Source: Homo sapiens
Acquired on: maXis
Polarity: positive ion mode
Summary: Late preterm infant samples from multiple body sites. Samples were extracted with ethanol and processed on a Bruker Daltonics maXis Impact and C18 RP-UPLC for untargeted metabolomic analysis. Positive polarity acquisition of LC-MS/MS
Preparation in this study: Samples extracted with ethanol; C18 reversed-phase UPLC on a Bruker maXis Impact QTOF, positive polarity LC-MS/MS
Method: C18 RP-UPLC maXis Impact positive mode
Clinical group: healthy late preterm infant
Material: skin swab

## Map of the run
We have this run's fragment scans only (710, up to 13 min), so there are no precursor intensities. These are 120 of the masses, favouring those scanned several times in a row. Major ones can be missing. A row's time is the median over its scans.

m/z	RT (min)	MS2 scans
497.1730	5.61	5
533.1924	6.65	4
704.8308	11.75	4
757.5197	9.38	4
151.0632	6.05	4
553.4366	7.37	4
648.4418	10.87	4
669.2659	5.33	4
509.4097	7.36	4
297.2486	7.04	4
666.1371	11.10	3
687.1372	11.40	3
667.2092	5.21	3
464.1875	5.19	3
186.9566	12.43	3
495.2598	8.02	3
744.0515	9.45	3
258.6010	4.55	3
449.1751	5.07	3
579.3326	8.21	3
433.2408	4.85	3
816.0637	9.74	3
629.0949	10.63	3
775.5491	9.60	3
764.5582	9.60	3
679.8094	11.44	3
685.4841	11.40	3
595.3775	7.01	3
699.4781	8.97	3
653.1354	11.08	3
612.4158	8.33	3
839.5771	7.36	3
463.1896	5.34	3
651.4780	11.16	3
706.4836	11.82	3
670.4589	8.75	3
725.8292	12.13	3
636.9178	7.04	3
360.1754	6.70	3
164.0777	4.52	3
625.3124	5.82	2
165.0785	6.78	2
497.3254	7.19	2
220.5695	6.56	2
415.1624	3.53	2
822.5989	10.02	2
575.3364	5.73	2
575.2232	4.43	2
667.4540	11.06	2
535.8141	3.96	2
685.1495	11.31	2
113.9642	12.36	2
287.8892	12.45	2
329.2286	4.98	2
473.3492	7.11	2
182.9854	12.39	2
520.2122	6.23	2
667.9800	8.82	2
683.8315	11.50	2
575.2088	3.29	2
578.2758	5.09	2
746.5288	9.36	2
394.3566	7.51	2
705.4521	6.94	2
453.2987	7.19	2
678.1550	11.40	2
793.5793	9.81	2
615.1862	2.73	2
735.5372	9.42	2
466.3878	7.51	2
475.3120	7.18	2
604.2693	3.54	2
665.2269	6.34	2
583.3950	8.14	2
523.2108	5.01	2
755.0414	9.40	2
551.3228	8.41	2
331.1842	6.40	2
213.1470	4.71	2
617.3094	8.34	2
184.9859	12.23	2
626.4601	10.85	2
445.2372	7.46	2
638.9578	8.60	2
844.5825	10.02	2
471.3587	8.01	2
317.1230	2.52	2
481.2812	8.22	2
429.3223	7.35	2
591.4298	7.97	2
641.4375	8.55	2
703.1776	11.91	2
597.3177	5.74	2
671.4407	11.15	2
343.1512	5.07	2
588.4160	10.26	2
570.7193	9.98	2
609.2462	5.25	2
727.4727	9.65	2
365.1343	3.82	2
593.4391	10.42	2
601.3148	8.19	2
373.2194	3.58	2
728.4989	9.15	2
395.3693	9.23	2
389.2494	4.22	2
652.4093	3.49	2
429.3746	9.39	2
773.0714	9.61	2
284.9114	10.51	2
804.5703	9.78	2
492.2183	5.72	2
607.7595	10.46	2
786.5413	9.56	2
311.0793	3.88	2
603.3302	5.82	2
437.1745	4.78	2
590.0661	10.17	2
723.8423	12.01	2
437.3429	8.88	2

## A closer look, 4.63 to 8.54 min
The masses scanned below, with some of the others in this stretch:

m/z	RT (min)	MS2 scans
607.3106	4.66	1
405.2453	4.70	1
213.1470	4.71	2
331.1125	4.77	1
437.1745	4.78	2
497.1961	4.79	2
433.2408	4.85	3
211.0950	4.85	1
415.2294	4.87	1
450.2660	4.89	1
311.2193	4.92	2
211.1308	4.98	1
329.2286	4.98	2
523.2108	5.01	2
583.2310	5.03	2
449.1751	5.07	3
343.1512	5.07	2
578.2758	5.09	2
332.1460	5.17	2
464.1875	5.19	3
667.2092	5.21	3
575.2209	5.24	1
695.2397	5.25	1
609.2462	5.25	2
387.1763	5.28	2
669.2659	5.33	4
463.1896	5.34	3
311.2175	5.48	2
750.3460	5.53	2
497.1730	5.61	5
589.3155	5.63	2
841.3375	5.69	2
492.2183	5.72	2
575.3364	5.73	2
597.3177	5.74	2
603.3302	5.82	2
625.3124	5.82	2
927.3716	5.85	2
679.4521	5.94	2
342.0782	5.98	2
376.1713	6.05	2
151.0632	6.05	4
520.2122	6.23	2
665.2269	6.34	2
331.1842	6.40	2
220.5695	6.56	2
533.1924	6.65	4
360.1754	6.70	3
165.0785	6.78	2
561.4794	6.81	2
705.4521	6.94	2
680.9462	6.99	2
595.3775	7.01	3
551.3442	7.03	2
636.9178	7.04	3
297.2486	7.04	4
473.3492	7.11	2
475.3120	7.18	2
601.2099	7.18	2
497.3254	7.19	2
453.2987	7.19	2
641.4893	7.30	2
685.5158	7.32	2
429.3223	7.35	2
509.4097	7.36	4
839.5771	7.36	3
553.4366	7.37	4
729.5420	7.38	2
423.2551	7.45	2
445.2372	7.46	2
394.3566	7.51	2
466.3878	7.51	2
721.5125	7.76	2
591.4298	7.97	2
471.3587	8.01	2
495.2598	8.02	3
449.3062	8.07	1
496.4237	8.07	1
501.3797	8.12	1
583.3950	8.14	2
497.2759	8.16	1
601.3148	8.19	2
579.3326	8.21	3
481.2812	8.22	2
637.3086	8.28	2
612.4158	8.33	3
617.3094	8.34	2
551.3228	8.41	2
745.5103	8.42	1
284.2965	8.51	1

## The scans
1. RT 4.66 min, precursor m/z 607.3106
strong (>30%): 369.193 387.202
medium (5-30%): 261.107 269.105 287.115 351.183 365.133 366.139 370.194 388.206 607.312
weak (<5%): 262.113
Ion formula probably C33H43N4O7+. A better scan would help confirm this.
Annotated peaks: 607.312 = precursor; 387.202 = C20H27N4O4+; 365.133 = C17H21N2O7+; 261.107 = C10H17N2O6+

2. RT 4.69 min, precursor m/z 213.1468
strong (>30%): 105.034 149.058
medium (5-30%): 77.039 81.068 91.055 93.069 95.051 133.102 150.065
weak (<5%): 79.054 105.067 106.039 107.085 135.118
Ion formula C12H21O3+; adduct and structure open. A better scan would help confirm this.
Annotated peaks: 135.118 = C10H15+ loss of C2H6O3; 133.102 = C10H13+; 107.085 = C8H11+; 105.034 = C7H5O+; 95.051 = C6H7O+; 93.069 = C7H9+; 91.055 = C7H7+; 81.068 = C6H9+; 79.054 = C6H7+; 77.039 = C6H5+

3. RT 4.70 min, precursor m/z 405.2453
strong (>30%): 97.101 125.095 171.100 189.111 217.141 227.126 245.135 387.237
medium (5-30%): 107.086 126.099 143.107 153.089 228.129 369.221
Ion formula probably C20H37O8+.
Annotated peaks: 387.237 = C20H35O7+ loss of H2O; 227.126 = C12H19O4+; 217.141 = C11H21O4+; 189.111 = C9H17O4+; 171.100 = C9H15O3+; 143.107 = C8H15O2+; 125.095 = C8H13O+; 107.086 = C8H11+; 97.101 = C7H13+

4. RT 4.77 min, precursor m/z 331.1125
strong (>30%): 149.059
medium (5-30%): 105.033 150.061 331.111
C16H20NaO6+; most likely C16H20O6 as [M+Na]+. No structure assigned.
Candidates for C16H20O6 [M+Na]+, with the chance of each: 2-[2-(2-prop-2-enoyloxyethoxy)ethoxy]ethyl benzoate, C=CC(=O)OCCOCCOCCOC(=O)c1ccccc1 0.09; CCOC(=O)CC1(C2(c3ccccc3)OCCO2)OCCO1 0.08; not listed 0.83

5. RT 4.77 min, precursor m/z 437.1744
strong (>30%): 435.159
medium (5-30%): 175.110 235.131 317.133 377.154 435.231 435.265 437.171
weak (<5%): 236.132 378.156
C20H30NaO9+; most likely C20H30O9 as [M+Na]+. No structure assigned.

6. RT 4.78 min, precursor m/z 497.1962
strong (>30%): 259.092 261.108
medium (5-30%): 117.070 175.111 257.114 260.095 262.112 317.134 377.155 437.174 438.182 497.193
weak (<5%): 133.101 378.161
C22H34NaO11+; most likely C22H34O11 as [M+Na]+. No structure assigned. A better scan would help confirm this.
Annotated peaks: 437.174 = C20H30NaO9+ loss of C2H4O2; 377.155 = C18H26NaO7+; 317.134 = C16H22NaO5+; 261.108 = C13H18NaO4+; 259.092 = C13H16NaO4+; 257.114 = C14H18NaO3+; 117.070 = C9H9+

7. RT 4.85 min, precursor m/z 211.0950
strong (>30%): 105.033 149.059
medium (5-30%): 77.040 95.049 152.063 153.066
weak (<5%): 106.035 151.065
[M+H]+ of C11H14O4, probably 2-(2-Hydroxyethoxy)ethyl benzoate, O=C(OCCOCCO)c1ccccc1. Class: Benzene and substituted derivatives.
Candidates for C11H14O4 [M+H]+, with the chance of each: 2-(2-Hydroxyethoxy)ethyl benzoate, O=C(OCCOCCO)c1ccccc1 0.74; not listed 0.26
Annotated peaks: 149.059 = C9H9O2+ (piece *CCOC(=O)c1ccccc1); 105.033 = C7H5O+ benzoyl; 95.049 = C6H7O+; 77.040 = C6H5+ phenyl

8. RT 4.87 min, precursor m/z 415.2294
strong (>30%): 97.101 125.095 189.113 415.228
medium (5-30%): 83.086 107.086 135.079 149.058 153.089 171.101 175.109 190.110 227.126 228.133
Ion formula C21H35O8+; adduct and structure open. A better scan would help confirm this.
Annotated peaks: 227.126 = C12H19O4+; 189.113 = C9H17O4+; 171.101 = C9H15O3+; 135.079 = C9H11O+; 125.095 = C8H13O+; 107.086 = C8H11+; 97.101 = C7H13+; 83.086 = C6H11+

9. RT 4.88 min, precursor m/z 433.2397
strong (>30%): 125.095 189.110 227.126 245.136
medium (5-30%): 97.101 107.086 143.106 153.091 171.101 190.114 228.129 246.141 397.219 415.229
Ion formula probably C21H37O9+.
Annotated peaks: 415.229 = C21H35O8+ loss of H2O; 397.219 = C21H33O7+ loss of 2 H2O; 245.136 = C12H21O5+; 227.126 = C12H19O4+; 189.110 = C9H17O4+; 171.101 = C9H15O3+; 153.091 = C9H13O2+; 143.106 = C8H15O2+; 125.095 = C8H13O+; 107.086 = C8H11+; 97.101 = C7H13+

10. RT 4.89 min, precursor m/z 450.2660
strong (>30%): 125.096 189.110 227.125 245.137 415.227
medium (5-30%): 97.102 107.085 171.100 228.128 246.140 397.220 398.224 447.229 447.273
Ion formula C21H40NO9+; adduct and structure open. A better scan would help confirm this.

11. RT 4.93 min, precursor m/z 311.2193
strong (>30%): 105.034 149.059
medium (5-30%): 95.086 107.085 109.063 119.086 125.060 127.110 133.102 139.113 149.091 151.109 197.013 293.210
C18H31O4+; most likely C18H30O4 as [M+H]+. No structure assigned.
Annotated peaks: 293.210 = C18H29O3+ loss of H2O; 149.059 = C9H9O2+; 139.113 = C9H15O+; 133.102 = C10H13+; 125.060 = C7H9O2+; 119.086 = C9H11+; 109.063 = C7H9O+; 107.085 = C8H11+; 105.034 = C7H5O+; 95.086 = C7H11+

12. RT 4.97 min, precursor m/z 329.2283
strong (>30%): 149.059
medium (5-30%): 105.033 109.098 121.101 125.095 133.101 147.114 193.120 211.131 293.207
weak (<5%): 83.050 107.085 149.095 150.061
Tentatively the lipid FA 18:2;O3 (C18H32O5, [M+H]+).
Annotated peaks: 149.095 = C10H13O+; 149.059 = C9H9O2+; 133.101 = C10H13+; 125.095 = C8H13O+; 121.101 = C9H13+; 107.085 = C8H11+; 105.033 = C7H5O+; 83.050 = C5H7O+

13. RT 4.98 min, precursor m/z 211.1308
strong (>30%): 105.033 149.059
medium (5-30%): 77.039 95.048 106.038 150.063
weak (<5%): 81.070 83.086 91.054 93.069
C12H19O3+; most likely C12H18O3 as [M+H]+. No structure assigned. A better scan would help confirm this.
Annotated peaks: 149.059 = C9H9O2+; 105.033 = C7H5O+; 95.048 = C6H7O+; 93.069 = C7H9+; 91.054 = C7H7+; 81.070 = C6H9+; 77.039 = C6H5+

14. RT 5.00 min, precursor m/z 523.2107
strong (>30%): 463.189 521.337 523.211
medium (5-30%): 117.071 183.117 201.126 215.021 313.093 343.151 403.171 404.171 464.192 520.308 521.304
C24H36NaO11+; most likely C24H36O11 as [M+Na]+. No structure assigned.
Annotated peaks: 523.211 = precursor; 463.189 = C22H32NaO9+ loss of C2H4O2; 403.171 = C20H28NaO7+; 343.151 = C18H24NaO5+; 215.021 = C8H7O7+; 183.117 = C14H15+; 117.071 = C9H9+

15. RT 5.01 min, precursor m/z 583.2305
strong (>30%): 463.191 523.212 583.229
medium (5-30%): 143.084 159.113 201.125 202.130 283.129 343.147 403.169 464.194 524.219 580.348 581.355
Neutral losses: C2H4O2 to 523.212, C6H12O6 to 403.169.

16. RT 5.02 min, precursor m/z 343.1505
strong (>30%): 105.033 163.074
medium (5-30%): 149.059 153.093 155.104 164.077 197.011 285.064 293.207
[M+H]+ of C20H22O5; a weak lead is Di(propylene glycol) dibenzoate, CC(COCC(C)OC(=O)c1ccccc1)OC(=O)c1ccccc1 or something close to it. A better scan would help confirm this.
Candidates for C20H22O5 [M+H]+, with the chance of each: Di(propylene glycol) dibenzoate, CC(COCC(C)OC(=O)c1ccccc1)OC(=O)c1ccccc1 0.40; 3-(3-benzoyloxypropoxy)propyl benzoate, O=C(OCCCOCCCOC(=O)c1ccccc1)c1ccccc1 0.18; 2-(2-benzoyloxypropoxy)propyl benzoate, CC(COC(=O)c1ccccc1)OCC(C)OC(=O)c1ccccc1 0.10; 3-(2-benzoyloxypropoxy)propyl benzoate, CC(COCCCOC(=O)c1ccccc1)OC(=O)c1ccccc1 0.09; not listed 0.23
Annotated peaks: 163.074 = C10H11O2+; 153.093 = C9H13O2+; 149.059 = C9H9O2+; 105.033 = C7H5O+

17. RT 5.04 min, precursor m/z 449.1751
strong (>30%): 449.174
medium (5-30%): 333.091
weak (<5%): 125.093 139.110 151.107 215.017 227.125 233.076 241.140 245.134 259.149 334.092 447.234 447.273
Ion formula probably C21H30NaO9+. A better scan would help confirm this.

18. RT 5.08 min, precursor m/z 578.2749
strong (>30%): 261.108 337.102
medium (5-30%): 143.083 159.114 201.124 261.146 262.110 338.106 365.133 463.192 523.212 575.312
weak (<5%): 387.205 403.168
Ion formula probably C26H44NO13+. A better scan would help confirm this.

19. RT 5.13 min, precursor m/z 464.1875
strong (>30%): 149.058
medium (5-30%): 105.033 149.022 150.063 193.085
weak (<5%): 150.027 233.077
C23H30NO9+; most likely C23H26O9 as [M+NH4]+. No structure assigned. A better scan would help confirm this.
Candidates for C23H26O9 [M+NH4]+, with the chance of each: O=C(OCCOCCOC(=O)c1ccccc1C(=O)OCCOCCO)c1ccccc1 (in silico) 0.07; O=C(OCCOCCOCCOCCOC(=O)c1ccccc1C(=O)O)c1ccccc1 (in silico) 0.06; not listed 0.87
Annotated peaks: 193.085 = C11H13O3+; 149.058 = C9H9O2+; 149.022 = C8H5O3+; 105.033 = C7H5O+

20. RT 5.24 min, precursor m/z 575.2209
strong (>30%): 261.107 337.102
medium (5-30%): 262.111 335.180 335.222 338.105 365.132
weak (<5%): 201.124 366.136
Ion formula probably C31H36NaO9+.
Annotated peaks: 337.102 = C18H18NaO5+; 261.107 = C13H18NaO4+

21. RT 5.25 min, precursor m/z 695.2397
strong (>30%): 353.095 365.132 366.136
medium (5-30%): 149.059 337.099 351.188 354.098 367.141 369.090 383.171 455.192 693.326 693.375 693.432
Formula candidates: C29H43O19+ 0.42.

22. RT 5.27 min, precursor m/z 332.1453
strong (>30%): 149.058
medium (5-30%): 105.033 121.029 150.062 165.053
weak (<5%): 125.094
Ion formula probably C18H22NO5+. Much of the strong signal is not assigned to this ion.

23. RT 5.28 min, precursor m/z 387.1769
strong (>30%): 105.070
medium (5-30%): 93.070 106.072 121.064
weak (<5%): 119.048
[M+H]+ of C22H26O6; best candidate, uncertain: Cc1ccc(C2OC3COC(c4ccc(C)cc4)OC3C(C(O)CO)O2)cc1.
Candidates for C22H26O6 [M+H]+, with the chance of each: Cc1ccc(C2OC3COC(c4ccc(C)cc4)OC3C(C(O)CO)O2)cc1 0.51; Cc1ccc(C2OCC(C3OC(c4ccc(C)cc4)OC3C(O)CO)O2)cc1 0.05; Cc1ccc(C2OCC(C(O)C(O)C3COC(c4ccc(C)cc4)O3)O2)cc1 0.04; not listed 0.40
Annotated peaks: 121.064 = C8H9O+; 119.048 = C8H7O+; 105.070 = C8H9+; 93.070 = C7H9+

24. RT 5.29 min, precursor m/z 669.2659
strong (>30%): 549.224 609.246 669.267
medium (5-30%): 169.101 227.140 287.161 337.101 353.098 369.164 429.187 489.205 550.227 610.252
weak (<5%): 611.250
Ion formula probably C30H46NaO15+. A better scan would help confirm this.
Annotated peaks: 669.267 = precursor; 609.246 = C28H42NaO13+ loss of C2H4O2; 549.224 = C24H37O14+; 489.205 = C24H34NaO9+; 429.187 = C22H30NaO7+; 369.164 = C20H26NaO5+; 227.140 = C14H20NaO+

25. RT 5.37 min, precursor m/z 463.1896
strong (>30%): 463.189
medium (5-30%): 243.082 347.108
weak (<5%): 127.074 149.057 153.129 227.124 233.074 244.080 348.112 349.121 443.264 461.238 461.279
Ion formula probably C22H32NaO9+.
Annotated peaks: 347.108 = C16H20NaO7+; 227.124 = C10H20NaO4+; 153.129 = C10H17O+; 149.057 = C7H10NaO2+

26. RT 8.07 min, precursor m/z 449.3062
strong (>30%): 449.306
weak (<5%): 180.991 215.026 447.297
Ion formula probably C28H42NaO3+. Another ion of the same compound would help confirm this.

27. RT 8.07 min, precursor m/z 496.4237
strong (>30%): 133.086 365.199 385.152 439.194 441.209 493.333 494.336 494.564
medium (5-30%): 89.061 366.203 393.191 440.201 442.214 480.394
Ion formula probably C26H58NO7+. A better scan would help confirm this. Much of the strong signal is not assigned to this ion.

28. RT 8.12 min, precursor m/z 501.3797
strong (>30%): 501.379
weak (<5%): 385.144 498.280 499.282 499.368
Ion formula probably C26H54NaO7+. Another ion of the same compound would help confirm this.

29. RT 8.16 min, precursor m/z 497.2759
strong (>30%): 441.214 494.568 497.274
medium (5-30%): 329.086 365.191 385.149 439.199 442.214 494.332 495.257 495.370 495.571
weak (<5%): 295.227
Ion formula C28H43NaO4P+; adduct and structure open. Another ion of the same compound would help confirm this.

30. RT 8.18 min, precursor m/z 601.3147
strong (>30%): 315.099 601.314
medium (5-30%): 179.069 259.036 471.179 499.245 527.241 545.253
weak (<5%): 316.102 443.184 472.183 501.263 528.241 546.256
C28H51NaO10P+; most likely C28H51O10P as [M+Na]+. No structure assigned. A better scan would help confirm this.
Annotated peaks: 601.314 = precursor; 545.253 = C24H43NaO10P+ loss of C4H8; 527.241 = C24H41NaO9P+ loss of C4H10O; 471.179 = C20H33NaO9P+; 443.184 = C19H33NaO8P+

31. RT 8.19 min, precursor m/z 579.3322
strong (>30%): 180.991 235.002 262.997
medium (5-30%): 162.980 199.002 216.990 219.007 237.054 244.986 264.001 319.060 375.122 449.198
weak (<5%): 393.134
Appears at about the same time as scan 30, and together they fit one molecule, C28H51O10P, as [M+Na]+ there and [M+H]+ here. The ion is then C28H52O10P+.
Candidates for C28H51O10P [M+H]+, with the chance of each: CCCCOC(=O)CC(C(=O)OCCCC)P(=O)(OCCCC)C(CC(=O)OCCCC)C(=O)OCCCC (in silico) 0.13; not listed 0.87
Annotated peaks: 449.198 = C20H34O9P+; 393.134 = C16H26O9P+; 244.986 = C8H6O7P+; 216.990 = C7H6O6P+; 180.991 = C4H6O6P+; 162.980 = C4H4O5P+

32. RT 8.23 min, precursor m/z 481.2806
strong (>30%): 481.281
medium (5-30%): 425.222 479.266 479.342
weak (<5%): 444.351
Ion formula probably C32H37N2O2+. A better scan would help confirm this.

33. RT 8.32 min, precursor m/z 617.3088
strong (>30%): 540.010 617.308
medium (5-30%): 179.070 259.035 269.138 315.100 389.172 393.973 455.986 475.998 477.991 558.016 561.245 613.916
Ion formula probably C28H51NaO11P+.

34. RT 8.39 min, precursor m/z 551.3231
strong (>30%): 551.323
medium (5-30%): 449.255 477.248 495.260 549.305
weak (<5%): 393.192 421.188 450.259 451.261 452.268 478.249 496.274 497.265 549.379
Ion formula probably C33H44FN2O4+. A better scan would help confirm this.
Candidates for C33H43FN2O4 [M+H]+, with the chance of each: Cc1nc2c(cc(C3CCC(C)(C)CC3)n2C)c(-c2cc(F)c3c(c2C)CCCO3)c1C(OC(C)(C)C)C(=O)O 0.27; not listed 0.73
Annotated peaks: 551.323 = precursor; 477.248 = C30H34FO4+ loss of C3H10N2; 449.255 = C31H33N2O+; 421.188 = C25H26FN2O3+

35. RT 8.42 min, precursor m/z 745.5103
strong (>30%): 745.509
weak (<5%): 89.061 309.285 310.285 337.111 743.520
C38H74NaO12+; most likely C38H74O12 as [M+Na]+. No structure assigned. Another ion of the same compound would help confirm this.
Annotated peaks: 745.509 = precursor; 89.061 = C4H9O2+

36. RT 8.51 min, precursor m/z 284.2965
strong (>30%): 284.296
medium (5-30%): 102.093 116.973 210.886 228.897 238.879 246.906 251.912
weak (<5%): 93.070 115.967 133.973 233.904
Likely inorganic or metal-containing ion.

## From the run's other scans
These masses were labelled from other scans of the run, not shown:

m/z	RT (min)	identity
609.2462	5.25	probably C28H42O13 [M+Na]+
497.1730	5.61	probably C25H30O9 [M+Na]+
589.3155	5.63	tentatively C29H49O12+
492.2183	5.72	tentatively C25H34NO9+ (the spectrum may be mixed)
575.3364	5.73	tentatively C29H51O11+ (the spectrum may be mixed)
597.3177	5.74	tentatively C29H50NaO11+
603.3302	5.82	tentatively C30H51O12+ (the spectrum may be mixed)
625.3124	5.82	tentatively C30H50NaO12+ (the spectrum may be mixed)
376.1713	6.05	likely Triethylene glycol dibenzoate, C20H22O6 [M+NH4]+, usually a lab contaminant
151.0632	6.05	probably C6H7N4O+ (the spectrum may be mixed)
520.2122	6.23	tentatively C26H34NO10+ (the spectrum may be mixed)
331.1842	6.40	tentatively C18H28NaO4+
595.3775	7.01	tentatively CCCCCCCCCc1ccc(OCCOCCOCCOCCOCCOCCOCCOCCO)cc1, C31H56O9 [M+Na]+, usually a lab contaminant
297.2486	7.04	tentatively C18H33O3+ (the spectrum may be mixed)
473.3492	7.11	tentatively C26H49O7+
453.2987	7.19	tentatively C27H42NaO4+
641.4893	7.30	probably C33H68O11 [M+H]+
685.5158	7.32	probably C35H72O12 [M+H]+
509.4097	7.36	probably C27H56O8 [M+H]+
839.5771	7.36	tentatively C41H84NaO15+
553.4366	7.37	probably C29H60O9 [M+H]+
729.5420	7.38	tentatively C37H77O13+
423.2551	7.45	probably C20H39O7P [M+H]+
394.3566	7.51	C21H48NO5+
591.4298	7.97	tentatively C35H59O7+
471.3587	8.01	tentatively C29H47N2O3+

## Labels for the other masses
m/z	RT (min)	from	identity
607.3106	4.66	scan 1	tentatively C33H43N4O7+
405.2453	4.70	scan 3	tentatively C20H37O8+
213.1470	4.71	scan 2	probably C12H21O3+
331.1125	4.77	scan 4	probably C16H20O6 [M+Na]+
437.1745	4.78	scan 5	probably C20H30O9 [M+Na]+
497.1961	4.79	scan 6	probably C22H34O11 [M+Na]+
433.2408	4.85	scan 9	tentatively C21H37O9+
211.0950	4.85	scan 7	likely 2-(2-Hydroxyethoxy)ethyl benzoate, C11H14O4 [M+H]+, usually a lab contaminant
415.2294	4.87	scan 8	probably C21H35O8+
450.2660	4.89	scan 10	probably C21H40NO9+
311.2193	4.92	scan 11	probably C18H30O4 [M+H]+
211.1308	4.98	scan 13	probably C12H18O3 [M+H]+
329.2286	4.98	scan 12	tentatively FA 18:2;O3, C18H32O5 [M+H]+
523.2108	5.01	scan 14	probably C24H36O11 [M+Na]+
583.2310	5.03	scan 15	unassigned
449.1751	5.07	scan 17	tentatively C21H30NaO9+
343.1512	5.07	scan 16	tentatively Di(propylene glycol) dibenzoate or an isomer, C20H22O5 [M+H]+, usually a lab contaminant
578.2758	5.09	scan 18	tentatively C26H44NO13+
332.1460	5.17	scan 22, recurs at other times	tentatively C18H22NO5+ (the spectrum may be mixed) (perhaps background, or a peak's tail)
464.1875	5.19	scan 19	probably C23H26O9 [M+NH4]+
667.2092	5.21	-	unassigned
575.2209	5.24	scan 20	tentatively C31H36NaO9+
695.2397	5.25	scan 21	unassigned
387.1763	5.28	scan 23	tentatively Cc1ccc(C2OC3COC(c4ccc(C)cc4)OC3C(C(O)CO)O2)cc1, C22H26O6 [M+H]+
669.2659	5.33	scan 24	tentatively C30H46NaO15+
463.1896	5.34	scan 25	tentatively C22H32NaO9+
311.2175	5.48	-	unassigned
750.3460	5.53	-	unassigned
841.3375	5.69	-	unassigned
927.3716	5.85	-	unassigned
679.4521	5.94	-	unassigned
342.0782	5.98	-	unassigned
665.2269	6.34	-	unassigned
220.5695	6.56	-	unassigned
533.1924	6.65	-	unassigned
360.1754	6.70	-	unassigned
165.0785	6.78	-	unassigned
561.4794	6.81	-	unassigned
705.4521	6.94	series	probably an ethoxylated polymer, one of a series 44.026 Da apart in neutral mass
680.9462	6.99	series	probably an ethoxylated polymer, one of a series 44.026 Da apart in neutral mass
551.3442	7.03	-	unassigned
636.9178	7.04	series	probably an ethoxylated polymer, one of a series 44.026 Da apart in neutral mass
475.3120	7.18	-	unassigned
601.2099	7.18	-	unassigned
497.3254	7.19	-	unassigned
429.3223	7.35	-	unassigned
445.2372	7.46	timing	probably [M+Na]+ of the molecule that gives 423.2551 (C20H39O7P)
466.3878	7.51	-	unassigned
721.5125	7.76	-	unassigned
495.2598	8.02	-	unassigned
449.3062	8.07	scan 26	tentatively C28H42NaO3+
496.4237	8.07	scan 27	tentatively C26H58NO7+ (the spectrum may be mixed)
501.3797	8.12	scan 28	tentatively C26H54NaO7+
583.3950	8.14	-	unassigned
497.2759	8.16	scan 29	probably C28H43NaO4P+
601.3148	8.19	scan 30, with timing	probably [M+Na]+ of the molecule that gives 579.3326 (C28H51O10P)
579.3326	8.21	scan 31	probably C28H51O10P [M+H]+
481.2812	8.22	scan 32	tentatively C32H37N2O2+
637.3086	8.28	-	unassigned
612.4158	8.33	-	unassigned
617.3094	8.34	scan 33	tentatively C28H51NaO11P+
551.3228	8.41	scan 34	tentatively C33H44FN2O4+
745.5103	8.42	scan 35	probably C38H74O12 [M+Na]+
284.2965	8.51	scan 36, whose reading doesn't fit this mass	unassigned

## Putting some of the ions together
- At 7.45 min, 2 masses probably come from one molecule, C20H39O7P: 423.2551 [M+H]+ and 445.2372 [M+Na]+.
- At 8.21 min, 2 masses probably come from one molecule, C28H51O10P: 579.3326 [M+H]+ and 601.3148 [M+Na]+.